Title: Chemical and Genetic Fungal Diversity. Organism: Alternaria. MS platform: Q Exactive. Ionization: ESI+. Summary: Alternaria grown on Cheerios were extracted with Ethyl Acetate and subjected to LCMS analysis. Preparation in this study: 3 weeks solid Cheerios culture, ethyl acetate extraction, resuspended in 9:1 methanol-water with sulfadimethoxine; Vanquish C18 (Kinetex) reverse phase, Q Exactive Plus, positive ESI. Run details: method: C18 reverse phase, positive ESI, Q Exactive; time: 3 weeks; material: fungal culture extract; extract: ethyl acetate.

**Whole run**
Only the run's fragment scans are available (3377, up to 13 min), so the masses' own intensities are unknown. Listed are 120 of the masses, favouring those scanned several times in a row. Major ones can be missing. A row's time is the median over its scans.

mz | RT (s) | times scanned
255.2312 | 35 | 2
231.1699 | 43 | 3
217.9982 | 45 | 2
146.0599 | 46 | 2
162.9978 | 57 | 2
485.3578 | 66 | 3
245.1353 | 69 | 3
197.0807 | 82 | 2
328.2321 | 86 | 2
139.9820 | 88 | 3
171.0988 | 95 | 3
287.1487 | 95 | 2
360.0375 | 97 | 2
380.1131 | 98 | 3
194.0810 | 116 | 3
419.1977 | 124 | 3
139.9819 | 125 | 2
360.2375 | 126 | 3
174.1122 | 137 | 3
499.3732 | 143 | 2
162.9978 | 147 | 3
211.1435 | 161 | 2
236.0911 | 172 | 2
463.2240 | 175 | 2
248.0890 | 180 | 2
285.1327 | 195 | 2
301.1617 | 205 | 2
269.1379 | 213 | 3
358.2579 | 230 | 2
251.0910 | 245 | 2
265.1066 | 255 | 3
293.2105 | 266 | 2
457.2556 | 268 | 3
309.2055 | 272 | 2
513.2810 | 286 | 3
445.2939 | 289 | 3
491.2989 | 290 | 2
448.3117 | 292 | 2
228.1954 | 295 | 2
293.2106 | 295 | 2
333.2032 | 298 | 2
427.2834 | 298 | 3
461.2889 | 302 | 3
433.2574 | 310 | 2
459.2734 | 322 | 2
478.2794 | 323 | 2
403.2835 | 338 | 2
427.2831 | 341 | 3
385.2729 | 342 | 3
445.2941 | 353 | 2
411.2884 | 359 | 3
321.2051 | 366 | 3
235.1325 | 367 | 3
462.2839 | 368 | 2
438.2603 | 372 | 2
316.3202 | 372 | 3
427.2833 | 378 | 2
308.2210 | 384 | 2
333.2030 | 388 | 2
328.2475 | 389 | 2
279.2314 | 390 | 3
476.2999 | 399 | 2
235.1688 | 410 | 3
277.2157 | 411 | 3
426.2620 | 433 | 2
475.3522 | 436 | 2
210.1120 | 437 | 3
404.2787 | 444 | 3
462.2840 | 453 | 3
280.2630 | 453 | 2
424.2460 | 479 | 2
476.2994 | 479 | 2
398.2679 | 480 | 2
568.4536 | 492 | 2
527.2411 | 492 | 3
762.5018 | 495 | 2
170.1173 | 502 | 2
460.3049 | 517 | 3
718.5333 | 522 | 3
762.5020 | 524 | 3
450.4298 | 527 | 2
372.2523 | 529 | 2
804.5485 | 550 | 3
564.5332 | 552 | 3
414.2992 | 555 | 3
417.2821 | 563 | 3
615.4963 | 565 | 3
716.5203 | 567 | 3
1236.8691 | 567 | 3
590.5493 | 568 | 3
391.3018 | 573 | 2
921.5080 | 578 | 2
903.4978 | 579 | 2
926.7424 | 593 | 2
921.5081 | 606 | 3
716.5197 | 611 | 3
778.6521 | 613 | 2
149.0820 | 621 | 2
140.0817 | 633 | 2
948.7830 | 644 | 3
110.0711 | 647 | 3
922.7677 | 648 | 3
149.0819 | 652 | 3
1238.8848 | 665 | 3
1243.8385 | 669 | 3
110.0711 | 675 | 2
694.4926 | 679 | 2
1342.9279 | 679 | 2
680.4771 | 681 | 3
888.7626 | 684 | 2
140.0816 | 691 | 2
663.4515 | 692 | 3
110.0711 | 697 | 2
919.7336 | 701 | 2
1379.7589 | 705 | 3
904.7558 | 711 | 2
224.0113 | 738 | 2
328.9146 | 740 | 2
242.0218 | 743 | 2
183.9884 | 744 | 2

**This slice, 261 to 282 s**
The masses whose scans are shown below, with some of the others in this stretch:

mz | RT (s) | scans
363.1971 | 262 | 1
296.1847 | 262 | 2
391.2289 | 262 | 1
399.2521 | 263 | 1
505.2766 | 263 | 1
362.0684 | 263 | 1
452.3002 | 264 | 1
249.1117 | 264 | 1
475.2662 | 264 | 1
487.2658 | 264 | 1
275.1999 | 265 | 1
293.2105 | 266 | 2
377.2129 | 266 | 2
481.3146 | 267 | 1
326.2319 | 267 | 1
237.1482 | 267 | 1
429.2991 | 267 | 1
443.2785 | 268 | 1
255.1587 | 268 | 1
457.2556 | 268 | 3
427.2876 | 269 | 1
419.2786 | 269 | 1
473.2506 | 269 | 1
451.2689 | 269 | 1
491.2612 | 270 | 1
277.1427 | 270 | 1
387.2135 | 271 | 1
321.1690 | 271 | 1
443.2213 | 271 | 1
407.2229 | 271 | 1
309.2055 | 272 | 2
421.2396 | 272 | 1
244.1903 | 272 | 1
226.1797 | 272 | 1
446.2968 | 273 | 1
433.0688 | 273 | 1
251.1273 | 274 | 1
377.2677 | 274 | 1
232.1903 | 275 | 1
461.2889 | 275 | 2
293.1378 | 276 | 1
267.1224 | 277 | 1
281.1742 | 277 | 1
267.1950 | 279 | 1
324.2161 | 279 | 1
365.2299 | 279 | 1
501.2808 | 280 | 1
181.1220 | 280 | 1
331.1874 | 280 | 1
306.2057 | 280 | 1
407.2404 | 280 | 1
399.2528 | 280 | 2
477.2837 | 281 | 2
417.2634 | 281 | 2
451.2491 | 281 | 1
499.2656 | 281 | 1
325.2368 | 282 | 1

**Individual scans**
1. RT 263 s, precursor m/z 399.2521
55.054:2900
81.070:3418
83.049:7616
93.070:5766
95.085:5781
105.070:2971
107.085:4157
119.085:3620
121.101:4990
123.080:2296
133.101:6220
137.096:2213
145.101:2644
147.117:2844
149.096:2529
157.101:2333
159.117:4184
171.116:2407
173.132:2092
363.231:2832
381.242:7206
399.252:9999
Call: Ion formula C25H35O4+; adduct and structure open. Confidence 1.00.
Annotated peaks: 399.252 C25H35O4+ (precursor) | 381.242 C25H33O3+ | 363.231 C25H31O2+ | 173.132 C13H17+ | 171.116 C13H15+ | 159.117 C12H15+ | 157.101 C12H13+ | 149.096 C10H13O+ | 147.117 C11H15+ | 145.101 C11H13+ | 137.096 C9H13O+ | 133.101 C10H13+ | 123.080 C8H11O+ | 119.085 C9H11+ | 107.085 C8H11+ | 105.070 C8H9+ | 95.085 C7H11+ | 93.070 C7H9+ | 83.049 C5H7O+ | 81.070 C6H9+ | 55.054 C4H7+

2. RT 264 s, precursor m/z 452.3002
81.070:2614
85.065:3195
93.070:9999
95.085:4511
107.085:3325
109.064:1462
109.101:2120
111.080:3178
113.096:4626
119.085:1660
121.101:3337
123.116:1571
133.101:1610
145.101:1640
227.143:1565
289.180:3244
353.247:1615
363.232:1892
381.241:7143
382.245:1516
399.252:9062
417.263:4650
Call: Ion C25H42NO6+, likely [M+NH4]+ of C25H38O6; structure open. Confidence 0.98.
Annotated peaks: 417.263 C25H37O5+ | 399.252 C25H35O4+ | 381.241 C25H33O3+ | 363.232 C25H31O2+ | 353.247 C24H33O2+ | 289.180 C18H25O3+ | 227.143 C16H19O+ | 145.101 C11H13+ | 133.101 C10H13+ | 123.116 C9H15+ | 119.085 C9H11+ | 113.096 C7H13O+ | 111.080 C7H11O+ | 109.101 C8H13+ | 109.064 C7H9O+ | 107.085 C8H11+ | 95.085 C7H11+ | 93.070 C7H9+ | 85.065 C5H9O+ | 81.070 C6H9+

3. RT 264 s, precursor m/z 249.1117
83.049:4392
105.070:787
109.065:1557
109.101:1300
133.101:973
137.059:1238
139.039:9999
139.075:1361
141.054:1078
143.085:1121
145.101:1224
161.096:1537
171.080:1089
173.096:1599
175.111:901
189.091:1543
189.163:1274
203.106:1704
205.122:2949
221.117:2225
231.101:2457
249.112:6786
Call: Ion formula C14H17O4+; adduct and structure open. Confidence 1.00.
Annotated peaks: 249.112 C14H17O4+ (precursor) | 231.101 C14H15O3+ | 221.117 C13H17O3+ | 205.122 C13H17O2+ | 203.106 C13H15O2+ | 189.091 C12H13O2+ | 175.111 C12H15O+ | 173.096 C12H13O+ | 171.080 C12H11O+ | 161.096 C11H13O+ | 145.101 C11H13+ | 143.085 C11H11+ | 141.054 C7H9O3+ | 139.075 C8H11O2+ | 139.039 C7H7O3+ | 137.059 C8H9O2+ | 133.101 C10H13+ | 109.101 C8H13+ | 109.065 C7H9O+ | 105.070 C8H9+ | 83.049 C5H7O+

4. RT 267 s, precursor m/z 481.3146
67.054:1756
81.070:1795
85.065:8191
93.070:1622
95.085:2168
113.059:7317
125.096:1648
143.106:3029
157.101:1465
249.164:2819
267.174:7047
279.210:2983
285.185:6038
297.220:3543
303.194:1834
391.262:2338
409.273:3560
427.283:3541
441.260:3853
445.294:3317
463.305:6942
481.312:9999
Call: Ion C27H45O7+, likely [M+H]+ of C27H44O7; structure open. Confidence 0.93. Class: Steroids and steroid derivatives.
Annotated peaks: 481.312 C27H45O7+ (precursor) | 463.305 C27H43O6+ | 445.294 C27H41O5+ | 427.283 C27H39O4+ | 409.273 C27H37O3+ | 391.262 C27H35O2+ | 249.164 C19H21+ | 157.101 C12H13+ | 143.106 C8H15O2+ | 125.096 C8H13O+ | 113.059 C6H9O2+ | 95.085 C7H11+ | 93.070 C7H9+ | 85.065 C5H9O+ | 81.070 C6H9+ | 67.054 C5H7+

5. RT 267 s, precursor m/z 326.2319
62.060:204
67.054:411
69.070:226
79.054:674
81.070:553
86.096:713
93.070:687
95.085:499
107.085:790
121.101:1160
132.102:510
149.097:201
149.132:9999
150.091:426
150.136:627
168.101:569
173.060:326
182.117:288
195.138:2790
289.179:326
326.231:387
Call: Ion formula C18H32NO4+; adduct and structure open. Confidence 1.00.
Annotated peaks: 326.231 C18H32NO4+ (precursor) | 195.138 C12H19O2+ | 168.101 C9H14NO2+ | 150.091 C9H12NO+ | 149.132 C11H17+ | 132.102 C6H14NO2+ | 107.085 C8H11+ | 95.085 C7H11+ | 93.070 C7H9+ | 86.096 C5H12N+ | 81.070 C6H9+ | 79.054 C6H7+ | 67.054 C5H7+

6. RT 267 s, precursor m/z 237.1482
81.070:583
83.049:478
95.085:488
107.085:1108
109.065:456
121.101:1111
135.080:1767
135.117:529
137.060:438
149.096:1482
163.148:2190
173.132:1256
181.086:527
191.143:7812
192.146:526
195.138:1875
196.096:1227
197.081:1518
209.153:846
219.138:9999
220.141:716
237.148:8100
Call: Ion formula C14H21O3+; adduct and structure open. Confidence 1.00.
Annotated peaks: 237.148 C14H21O3+ (precursor) | 219.138 C14H19O2+ | 209.153 C13H21O2+ | 195.138 C12H19O2+ | 191.143 C13H19O+ | 181.086 C10H13O3+ | 173.132 C13H17+ | 163.148 C12H19+ | 149.096 C10H13O+ | 137.060 C8H9O2+ | 135.117 C10H15+ | 135.080 C9H11O+ | 109.065 C7H9O+ | 107.085 C8H11+ | 95.085 C7H11+ | 83.049 C5H7O+ | 81.070 C6H9+

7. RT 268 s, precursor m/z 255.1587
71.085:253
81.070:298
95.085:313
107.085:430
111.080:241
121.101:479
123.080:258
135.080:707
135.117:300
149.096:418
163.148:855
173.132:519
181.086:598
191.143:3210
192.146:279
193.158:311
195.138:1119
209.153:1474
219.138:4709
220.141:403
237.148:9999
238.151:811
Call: Ion C14H23O4+, likely [M+H]+ of C14H22O4; structure open. Confidence 0.95.
Annotated peaks: 237.148 C14H21O3+ | 219.138 C14H19O2+ | 209.153 C13H21O2+ | 195.138 C12H19O2+ | 191.143 C13H19O+ | 181.086 C10H13O3+ | 173.132 C13H17+ | 163.148 C12H19+ | 149.096 C10H13O+ | 135.080 C9H11O+ | 107.085 C8H11+

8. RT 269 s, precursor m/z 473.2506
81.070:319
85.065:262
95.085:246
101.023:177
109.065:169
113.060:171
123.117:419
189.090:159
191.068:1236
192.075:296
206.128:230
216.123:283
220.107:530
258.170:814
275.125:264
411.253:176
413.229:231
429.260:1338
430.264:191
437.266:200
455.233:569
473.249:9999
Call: Ion C25H38NaO7+, likely [M+Na]+ of C25H38O7; structure open. Confidence 0.93.
Annotated peaks: 473.249 C25H38NaO7+ (precursor) | 429.260 C24H38NaO5+ | 413.229 C23H34NaO5+ | 275.125 C14H20NaO4+ | 191.068 C9H12NaO3+ | 189.090 C12H13O2+ | 123.117 C9H15+ | 113.060 C6H9O2+ | 109.065 C7H9O+ | 101.023 C4H5O3+ | 95.085 C7H11+ | 85.065 C5H9O+ | 81.070 C6H9+

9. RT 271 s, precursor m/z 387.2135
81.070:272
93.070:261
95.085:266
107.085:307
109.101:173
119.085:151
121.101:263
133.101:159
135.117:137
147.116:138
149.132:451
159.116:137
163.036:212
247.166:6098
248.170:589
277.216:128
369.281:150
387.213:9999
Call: Ion C21H32NaO5+, likely [M+Na]+ of C21H32O5; structure open. Confidence 0.93.
Possible structures for C21H32O5 [M+Na]+ (probability): 0.20 Talarolutin B, CC1CC(=O)C2=C(O1)OC1(C)CCC3C(C)(C)C(O)CC(O)C3(C)C1C2 | 0.11 Tricycloalternarene 6a, CC(CCC(O)C(C)(C)O)C1=CCC2(C)OC3=C(CC12)C(=O)CCC3O | 0.11 Tricycloalternarene E, CC(CO)CCCC(C)C1=CCC2(C)OC3=C(CC12O)C(=O)C(O)CC3 | 0.08 Tricycloalternarene 6b, CC(CCC(O)C(C)(C)O)C1=CCC2(C)OC3=C(CC12)C(=O)C(O)CC3 | 0.50 none of these
Annotated peaks: 387.213 C21H32NaO5+ (precursor) | 247.166 C14H24NaO2+ | 149.132 C11H17+ | 107.085 C8H11+ | 95.085 C7H11+ | 93.070 C7H9+ | 81.070 C6H9+

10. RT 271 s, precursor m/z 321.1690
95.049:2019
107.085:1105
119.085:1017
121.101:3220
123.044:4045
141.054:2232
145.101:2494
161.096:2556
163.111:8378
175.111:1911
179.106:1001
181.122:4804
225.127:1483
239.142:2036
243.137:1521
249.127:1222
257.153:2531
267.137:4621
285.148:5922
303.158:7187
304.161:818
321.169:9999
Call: Ion C18H25O5+, likely [M+H]+ of C18H24O5; structure open. Confidence 0.97.
Possible structures for C18H24O5 [M+H]+ (probability): 0.04 CC12CCC3C(CCC4(O)C(O)C(=O)C=CC34O)C1CCC2=O | 0.03 Tricycloalternarene L, CC(CCC(=O)O)C1=CCC2(C)OC3=C(CC12)C(=O)CCC3O | 0.03 Tricycloalternarene a, CC(CCC(=O)O)C1=CCC2(C)OC3=C(CC12)C(=O)C(O)CC3 | 0.90 none of these
Annotated peaks: 321.169 C18H25O5+ (precursor) | 303.158 C18H23O4+ | 285.148 C18H21O3+ | 267.137 C18H19O2+ | 257.153 C17H21O2+ | 249.127 C18H17O+ | 243.137 C16H19O2+ | 239.142 C17H19O+ | 225.127 C16H17O+ | 181.122 C11H17O2+ | 179.106 C11H15O2+ | 175.111 C12H15O+ | 163.111 C11H15O+ | 161.096 C11H13O+ | 145.101 C11H13+ | 141.054 C7H9O3+ | 123.044 C7H7O2+ | 119.085 C9H11+ | 107.085 C8H11+ | 95.049 C6H7O+

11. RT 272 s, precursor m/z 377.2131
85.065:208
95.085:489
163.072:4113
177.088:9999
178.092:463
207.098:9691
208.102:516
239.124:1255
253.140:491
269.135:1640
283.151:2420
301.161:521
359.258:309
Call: [M+H]+ of C14H28N6O6; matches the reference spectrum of N(CO)(COC)c1nc(N(COC)COC)nc(N(COC)COC)n1.
Annotated peaks: 301.161 C11H21N6O4+ | 283.151 C11H19N6O3+ | 253.140 C9H21N2O6+ | 207.098 C8H11N6O+ | 177.088 C7H9N6+ | 163.072 C6H7N6+ | 95.085 C7H11+ | 85.065 C5H9O+

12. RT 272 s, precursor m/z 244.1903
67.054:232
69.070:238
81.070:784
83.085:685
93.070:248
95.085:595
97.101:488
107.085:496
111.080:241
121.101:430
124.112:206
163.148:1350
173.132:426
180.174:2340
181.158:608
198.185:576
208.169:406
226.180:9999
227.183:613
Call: Ion C13H26NO3+, likely [M+H]+ of C13H25NO3; structure open. Confidence 0.99. Class: Fatty Acyls.
Possible structures for C13H25NO3 [M+H]+ (probability): 0.21 13-amino-13-oxotridecanoic acid, NC(=O)CCCCCCCCCCCC(=O)O (in silico) | 0.79 none of these
Annotated peaks: 226.180 C13H24NO2+ | 208.169 C13H22NO+ | 198.185 C12H24NO+ | 181.158 C12H21O+ | 180.174 C12H22N+ | 173.132 C13H17+ | 163.148 C12H19+ | 107.085 C8H11+ | 97.101 C7H13+ | 95.085 C7H11+ | 83.085 C6H11+ | 81.070 C6H9+

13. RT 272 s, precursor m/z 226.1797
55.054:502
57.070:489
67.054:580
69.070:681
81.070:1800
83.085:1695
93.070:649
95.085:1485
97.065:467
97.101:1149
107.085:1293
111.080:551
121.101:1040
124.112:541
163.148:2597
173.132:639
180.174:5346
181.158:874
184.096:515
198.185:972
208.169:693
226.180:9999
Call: Appears at about the same time as scan 12, and together they fit one molecule, C13H25NO3, as [M+H]+ there and [M+H-H2O]+ here. The ion is then C13H24NO2+.
Annotated peaks: 226.180 C13H24NO2+ (precursor) | 208.169 C13H22NO+ | 198.185 C12H24NO+ | 181.158 C12H21O+ | 180.174 C12H22N+ | 173.132 C13H17+ | 163.148 C12H19+ | 124.112 C8H14N+ | 111.080 C7H11O+ | 107.085 C8H11+ | 97.101 C7H13+ | 97.065 C6H9O+ | 95.085 C7H11+ | 93.070 C7H9+ | 83.085 C6H11+ | 81.070 C6H9+ | 69.070 C5H9+ | 67.054 C5H7+ | 57.070 C4H9+ | 55.054 C4H7+

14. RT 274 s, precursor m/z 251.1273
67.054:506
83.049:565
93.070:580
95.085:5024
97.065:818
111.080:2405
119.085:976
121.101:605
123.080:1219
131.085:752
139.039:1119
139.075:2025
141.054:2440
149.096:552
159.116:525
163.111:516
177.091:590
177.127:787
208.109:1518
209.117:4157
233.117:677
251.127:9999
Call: Ion C14H19O4+, likely [M+H]+ of C14H18O4; structure open. Confidence 0.82.
Annotated peaks: 251.127 C14H19O4+ (precursor) | 233.117 C14H17O3+ | 209.117 C12H17O3+ | 208.109 C12H16O3+• | 177.127 C12H17O+ | 177.091 C11H13O2+ | 163.111 C11H15O+ | 159.116 C12H15+ | 149.096 C10H13O+ | 141.054 C7H9O3+ | 139.075 C8H11O2+ | 139.039 C7H7O3+ | 131.085 C10H11+ | 123.080 C8H11O+ | 119.085 C9H11+ | 111.080 C7H11O+ | 97.065 C6H9O+ | 95.085 C7H11+ | 93.070 C7H9+ | 83.049 C5H7O+ | 67.054 C5H7+

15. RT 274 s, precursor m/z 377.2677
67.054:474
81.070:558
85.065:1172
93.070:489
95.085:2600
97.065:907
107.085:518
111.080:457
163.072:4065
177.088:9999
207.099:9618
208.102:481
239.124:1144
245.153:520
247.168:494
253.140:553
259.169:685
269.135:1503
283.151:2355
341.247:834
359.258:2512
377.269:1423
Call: Neutral losses: H2O to 359.258. By mass alone: 107.085 C8H11+, 97.065 C6H9O+, 95.085 C7H11+, 85.065 C5H9O+, 81.070 C6H9+.

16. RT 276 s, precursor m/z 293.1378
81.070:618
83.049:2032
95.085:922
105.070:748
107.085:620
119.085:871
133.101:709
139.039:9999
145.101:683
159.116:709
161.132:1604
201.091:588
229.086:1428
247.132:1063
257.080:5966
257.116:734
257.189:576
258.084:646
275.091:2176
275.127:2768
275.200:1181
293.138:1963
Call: Ion formula C16H21O5+; adduct and structure open. Confidence 0.98.
Annotated peaks: 293.138 C16H21O5+ (precursor) | 275.127 C16H19O4+ | 257.116 C16H17O3+ | 247.132 C15H19O3+ | 229.086 C14H13O3+ | 201.091 C13H13O2+ | 161.132 C12H17+ | 159.116 C12H15+ | 145.101 C11H13+ | 139.039 C7H7O3+ | 133.101 C10H13+ | 119.085 C9H11+ | 107.085 C8H11+ | 105.070 C8H9+ | 95.085 C7H11+ | 83.049 C5H7O+ | 81.070 C6H9+

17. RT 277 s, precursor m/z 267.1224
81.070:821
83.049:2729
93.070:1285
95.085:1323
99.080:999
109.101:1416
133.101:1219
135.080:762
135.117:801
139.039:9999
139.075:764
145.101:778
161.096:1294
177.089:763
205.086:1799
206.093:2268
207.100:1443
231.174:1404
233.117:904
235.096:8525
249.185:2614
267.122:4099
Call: Ion C14H19O5+, likely [M+H]+ of C14H18O5; structure open. Confidence 0.97.
Annotated peaks: 267.122 C14H19O5+ (precursor) | 235.096 C13H15O4+ | 207.100 C12H15O3+ | 206.093 C12H14O3+• | 205.086 C12H13O3+ | 161.096 C11H13O+ | 145.101 C11H13+ | 139.075 C8H11O2+ | 139.039 C7H7O3+ | 135.117 C10H15+ | 135.080 C9H11O+ | 133.101 C10H13+ | 109.101 C8H13+ | 99.080 C6H11O+ | 95.085 C7H11+ | 93.070 C7H9+ | 83.049 C5H7O+ | 81.070 C6H9+

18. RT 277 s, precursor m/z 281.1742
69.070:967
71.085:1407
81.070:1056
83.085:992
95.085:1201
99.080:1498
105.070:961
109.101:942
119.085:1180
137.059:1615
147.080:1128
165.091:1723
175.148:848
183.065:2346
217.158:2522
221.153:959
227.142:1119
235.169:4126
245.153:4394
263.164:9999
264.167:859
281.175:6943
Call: Ion C16H25O4+, likely [M+H]+ of C16H24O4; structure open. Confidence 0.75.
Possible structures (probability): 0.48 CC1CCCC=CC2CC(O)CC2C(O)C=CC(=O)O1 as [M+H]+ | 0.06 13,14-dihydro-15-keto-tetranor Prostaglandin D2, CCCCCC(=O)CCC1C(=O)CC(O)C1CCC(=O)O as [M+H-H2O]+ | 0.03 CCCCCC(O)C=CC1=C(CCC(=O)O)C(=O)CC1 as [M+H]+ | 0.43 none of these
Annotated peaks: 281.175 C16H25O4+ (precursor) | 263.164 C16H23O3+ | 245.153 C16H21O2+ | 235.169 C15H23O2+ | 227.142 C16H19O+ | 221.153 C14H21O2+ | 217.158 C15H21O+ | 183.065 C9H11O4+ | 175.148 C13H19+ | 165.091 C10H13O2+ | 147.080 C10H11O+ | 137.059 C8H9O2+ | 119.085 C9H11+ | 109.101 C8H13+ | 105.070 C8H9+ | 99.080 C6H11O+ | 95.085 C7H11+ | 83.085 C6H11+ | 81.070 C6H9+ | 71.085 C5H11+ | 69.070 C5H9+

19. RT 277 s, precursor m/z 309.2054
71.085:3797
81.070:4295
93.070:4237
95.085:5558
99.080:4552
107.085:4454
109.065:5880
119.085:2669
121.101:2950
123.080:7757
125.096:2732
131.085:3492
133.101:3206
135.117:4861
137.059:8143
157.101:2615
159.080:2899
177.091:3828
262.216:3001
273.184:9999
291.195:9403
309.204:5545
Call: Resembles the [M+H-H2O]+ spectrum of FA 18:2;O3 (m/z 311.2217); the precursor differs by -H2. That gives C18H29O4+. The formula is firmer than the structure.
Annotated peaks: 309.204 C18H29O4+ (precursor) | 291.195 C18H27O3+ | 273.184 C18H25O2+ | 157.101 C12H13+ | 135.117 C10H15+ | 133.101 C10H13+ | 131.085 C10H11+ | 125.096 C8H13O+ | 123.080 C8H11O+ | 119.085 C9H11+ | 109.065 C7H9O+ | 107.085 C8H11+ | 95.085 C7H11+ | 93.070 C7H9+ | 81.070 C6H9+

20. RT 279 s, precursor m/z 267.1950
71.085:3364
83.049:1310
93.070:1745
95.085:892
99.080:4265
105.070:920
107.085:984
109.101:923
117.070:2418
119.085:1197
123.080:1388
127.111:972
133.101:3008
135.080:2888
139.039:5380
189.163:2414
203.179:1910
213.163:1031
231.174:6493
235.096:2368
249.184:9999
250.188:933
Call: Ion C16H27O3+, likely [M+H]+ of C16H26O3; structure open. Confidence 0.79.
Annotated peaks: 249.184 C16H25O2+ | 231.174 C16H23O+ | 213.163 C16H21+ | 203.179 C15H23+ | 189.163 C14H21+ | 139.039 C7H7O3+ | 135.080 C9H11O+ | 133.101 C10H13+ | 127.111 C8H15O+ | 123.080 C8H11O+ | 119.085 C9H11+ | 117.070 C9H9+ | 109.101 C8H13+ | 107.085 C8H11+ | 105.070 C8H9+ | 99.080 C6H11O+ | 95.085 C7H11+ | 93.070 C7H9+ | 83.049 C5H7O+ | 71.085 C5H11+

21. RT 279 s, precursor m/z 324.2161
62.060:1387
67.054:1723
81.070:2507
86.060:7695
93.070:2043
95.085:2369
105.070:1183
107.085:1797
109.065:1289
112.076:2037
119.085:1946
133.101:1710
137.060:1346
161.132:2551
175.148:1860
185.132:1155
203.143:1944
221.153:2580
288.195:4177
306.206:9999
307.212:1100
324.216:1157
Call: Ion formula C18H30NO4+; adduct and structure open. Confidence 0.99.
Annotated peaks: 324.216 C18H30NO4+ (precursor) | 306.206 C18H28NO3+ | 288.195 C18H26NO2+ | 221.153 C14H21O2+ | 203.143 C14H19O+ | 175.148 C13H19+ | 161.132 C12H17+ | 137.060 C8H9O2+ | 133.101 C10H13+ | 119.085 C9H11+ | 112.076 C6H10NO+ | 109.065 C7H9O+ | 107.085 C8H11+ | 105.070 C8H9+ | 95.085 C7H11+ | 93.070 C7H9+ | 86.060 C4H8NO+ | 81.070 C6H9+ | 67.054 C5H7+ | 62.060 C2H8NO+

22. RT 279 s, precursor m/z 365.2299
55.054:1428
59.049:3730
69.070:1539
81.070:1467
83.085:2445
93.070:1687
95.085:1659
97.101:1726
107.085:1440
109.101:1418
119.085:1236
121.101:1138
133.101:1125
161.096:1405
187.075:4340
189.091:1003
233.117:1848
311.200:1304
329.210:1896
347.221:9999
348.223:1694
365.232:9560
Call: Best ion formula, uncertain: C21H33O5+. A better scan would help confirm this. Confidence 0.72.
Annotated peaks: 365.232 C21H33O5+ (precursor) | 347.221 C21H31O4+ | 329.210 C21H29O3+ | 311.200 C21H27O2+ | 233.117 C14H17O3+ | 189.091 C12H13O2+ | 187.075 C12H11O2+ | 161.096 C11H13O+ | 133.101 C10H13+ | 119.085 C9H11+ | 109.101 C8H13+ | 107.085 C8H11+ | 97.101 C7H13+ | 95.085 C7H11+ | 93.070 C7H9+ | 83.085 C6H11+ | 81.070 C6H9+ | 69.070 C5H9+ | 59.049 C3H7O+ | 55.054 C4H7+

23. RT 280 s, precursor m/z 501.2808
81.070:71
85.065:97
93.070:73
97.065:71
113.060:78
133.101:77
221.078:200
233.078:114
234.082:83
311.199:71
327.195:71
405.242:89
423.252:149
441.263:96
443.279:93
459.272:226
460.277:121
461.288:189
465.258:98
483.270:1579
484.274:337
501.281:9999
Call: Best ion formula, uncertain: C27H42NaO7+. A better scan would help confirm this. Confidence 0.87.
Annotated peaks: 501.281 C27H42NaO7+ (precursor) | 483.270 C27H40NaO6+ | 443.279 C27H39O5+ | 441.263 C27H37O5+ | 423.252 C27H35O4+ | 405.242 C27H33O3+ | 327.195 C21H27O3+ | 311.199 C19H28NaO2+ | 233.078 C11H14NaO4+ | 221.078 C10H14NaO4+ | 133.101 C10H13+ | 113.060 C6H9O2+ | 97.065 C6H9O+ | 93.070 C7H9+ | 85.065 C5H9O+ | 81.070 C6H9+

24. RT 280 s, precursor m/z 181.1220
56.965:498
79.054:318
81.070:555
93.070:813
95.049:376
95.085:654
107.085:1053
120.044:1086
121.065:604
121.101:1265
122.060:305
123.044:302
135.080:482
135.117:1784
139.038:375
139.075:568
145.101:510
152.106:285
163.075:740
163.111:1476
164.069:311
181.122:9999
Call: Ion C11H17O2+, likely [M+H]+ of C11H16O2; structure open. Confidence 0.85.
Possible structures for C11H16O2 [M+H]+ (probability): 0.44 Dihydroactinidiolide, CC1(C)CCCC2(C)OC(=O)C=C12 | 0.56 none of these
Annotated peaks: 181.122 C11H17O2+ (precursor) | 163.111 C11H15O+ | 145.101 C11H13+ | 139.075 C8H11O2+ | 135.117 C10H15+ | 135.080 C9H11O+ | 123.044 C7H7O2+ | 121.065 C8H9O+ | 107.085 C8H11+ | 95.085 C7H11+ | 95.049 C6H7O+ | 93.070 C7H9+ | 81.070 C6H9+ | 79.054 C6H7+

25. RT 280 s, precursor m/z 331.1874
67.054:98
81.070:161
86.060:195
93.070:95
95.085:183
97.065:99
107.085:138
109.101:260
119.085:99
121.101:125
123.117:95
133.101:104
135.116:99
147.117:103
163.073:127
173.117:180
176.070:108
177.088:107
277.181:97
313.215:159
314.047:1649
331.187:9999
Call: Best ion formula, uncertain: C18H28NaO4+. A better scan would help confirm this.

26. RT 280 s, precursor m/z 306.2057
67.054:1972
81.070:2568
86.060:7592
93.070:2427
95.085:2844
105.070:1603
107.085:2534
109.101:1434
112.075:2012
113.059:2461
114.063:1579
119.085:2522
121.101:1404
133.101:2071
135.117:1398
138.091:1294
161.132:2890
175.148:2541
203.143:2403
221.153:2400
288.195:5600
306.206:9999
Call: Ion formula C18H28NO3+; adduct and structure open. Confidence 1.00.
Annotated peaks: 306.206 C18H28NO3+ (precursor) | 288.195 C18H26NO2+ | 221.153 C14H21O2+ | 203.143 C14H19O+ | 175.148 C13H19+ | 161.132 C12H17+ | 138.091 C8H12NO+ | 135.117 C10H15+ | 133.101 C10H13+ | 119.085 C9H11+ | 113.059 C6H9O2+ | 112.075 C6H10NO+ | 109.101 C8H13+ | 107.085 C8H11+ | 105.070 C8H9+ | 95.085 C7H11+ | 93.070 C7H9+ | 86.060 C4H8NO+ | 81.070 C6H9+ | 67.054 C5H7+

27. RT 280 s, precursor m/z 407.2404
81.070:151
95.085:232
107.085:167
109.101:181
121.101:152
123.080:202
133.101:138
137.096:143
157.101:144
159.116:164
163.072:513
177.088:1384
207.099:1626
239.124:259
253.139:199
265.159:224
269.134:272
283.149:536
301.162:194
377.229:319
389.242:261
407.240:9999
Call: Best ion formula, uncertain: C23H35O6+. A better scan would help confirm this.

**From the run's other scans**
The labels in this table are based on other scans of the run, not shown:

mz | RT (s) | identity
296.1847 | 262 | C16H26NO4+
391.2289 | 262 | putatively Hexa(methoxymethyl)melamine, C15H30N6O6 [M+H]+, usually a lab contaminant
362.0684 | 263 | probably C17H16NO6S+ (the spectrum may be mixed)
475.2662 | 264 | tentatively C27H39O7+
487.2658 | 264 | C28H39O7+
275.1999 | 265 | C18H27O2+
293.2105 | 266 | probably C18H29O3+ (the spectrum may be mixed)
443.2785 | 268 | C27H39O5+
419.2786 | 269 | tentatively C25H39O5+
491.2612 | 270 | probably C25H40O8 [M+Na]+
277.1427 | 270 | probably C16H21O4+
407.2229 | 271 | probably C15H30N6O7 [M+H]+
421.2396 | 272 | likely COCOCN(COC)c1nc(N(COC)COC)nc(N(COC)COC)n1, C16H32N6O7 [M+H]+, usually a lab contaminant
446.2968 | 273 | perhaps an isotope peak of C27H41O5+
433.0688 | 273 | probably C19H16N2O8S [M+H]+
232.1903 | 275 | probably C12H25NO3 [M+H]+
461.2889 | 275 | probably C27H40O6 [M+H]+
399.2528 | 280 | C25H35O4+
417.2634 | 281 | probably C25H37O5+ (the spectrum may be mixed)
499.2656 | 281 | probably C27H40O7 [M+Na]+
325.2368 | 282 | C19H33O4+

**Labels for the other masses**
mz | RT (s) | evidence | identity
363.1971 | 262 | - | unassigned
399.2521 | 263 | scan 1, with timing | probably [M+H-2H2O]+ of the molecule that gives 452.3002 (C25H38O6)
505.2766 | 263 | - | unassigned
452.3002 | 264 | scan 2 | probably C25H38O6 [M+NH4]+
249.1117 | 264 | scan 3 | C14H17O4+
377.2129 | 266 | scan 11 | putatively COCN(CO)c1nc(N(COC)COC)nc(N(COC)COC)n1, C14H28N6O6 [M+H]+, usually a lab contaminant
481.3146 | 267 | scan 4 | probably C27H44O7 [M+H]+
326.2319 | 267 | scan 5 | C18H32NO4+
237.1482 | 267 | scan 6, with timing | probably [M+H-H2O]+ of the molecule that gives 255.1587 (C14H22O4)
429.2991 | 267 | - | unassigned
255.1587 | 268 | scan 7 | probably C14H22O4 [M+H]+
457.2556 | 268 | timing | probably [M+Na]+ of the molecule that gives 452.3002 (C25H38O6)
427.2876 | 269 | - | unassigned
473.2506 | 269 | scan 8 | probably C25H38O7 [M+Na]+
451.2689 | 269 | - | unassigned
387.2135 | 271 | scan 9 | probably C21H32O5 [M+Na]+
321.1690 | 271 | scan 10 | probably C18H24O5 [M+H]+
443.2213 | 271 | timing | probably [M+Na]+ of the molecule that gives 421.2396 (likely COCOCN(COC)c1nc(N(COC)COC)nc(N(COC)COC)n1), usually a lab contaminant
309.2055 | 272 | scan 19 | C18H29O4+
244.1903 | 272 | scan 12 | probably C13H25NO3 [M+H]+
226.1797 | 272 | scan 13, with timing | probably [M+H-H2O]+ of the molecule that gives 244.1903 (C13H25NO3)
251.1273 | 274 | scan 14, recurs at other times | probably C14H18O4 [M+H]+ (perhaps background, or a peak's tail)
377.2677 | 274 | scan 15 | unassigned
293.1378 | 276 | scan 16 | C16H21O5+
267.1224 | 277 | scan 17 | probably C14H18O5 [M+H]+
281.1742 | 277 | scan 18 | probably C16H24O4 [M+H]+
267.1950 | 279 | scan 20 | probably C16H26O3 [M+H]+
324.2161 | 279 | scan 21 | C18H30NO4+
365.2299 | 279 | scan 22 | tentatively C21H33O5+
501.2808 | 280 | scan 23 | tentatively C27H42NaO7+
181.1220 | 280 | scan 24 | probably C11H16O2 [M+H]+
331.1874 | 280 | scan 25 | tentatively C18H28NaO4+
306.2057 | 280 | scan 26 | C18H28NO3+
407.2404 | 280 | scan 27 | tentatively C23H35O6+
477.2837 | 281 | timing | probably [M+H]+ of the molecule that gives 499.2656 (C27H40O7)
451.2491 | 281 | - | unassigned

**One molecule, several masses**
- At 264 s, 3 masses probably come from one molecule, C25H38O6: 452.3002 [M+NH4]+, 457.2556 [M+Na]+ and 399.2521 [M+H-2H2O]+.
- At 268 s, 2 masses probably come from one molecule, C14H22O4: 255.1587 [M+H]+ and 237.1482 [M+H-H2O]+.
- At 272 s, 2 masses probably come from one molecule, likely COCOCN(COC)c1nc(N(COC)COC)nc(N(COC)COC)n1 (C16H32N6O7), usually a lab contaminant: 421.2396 [M+H]+ and 443.2213 [M+Na]+.
- At 272 s, 2 masses probably come from one molecule, C13H25NO3: 244.1903 [M+H]+ and 226.1797 [M+H-H2O]+.
- At 281 s, 2 masses probably come from one molecule, C27H40O7: 499.2656 [M+Na]+ and 477.2837 [M+H]+.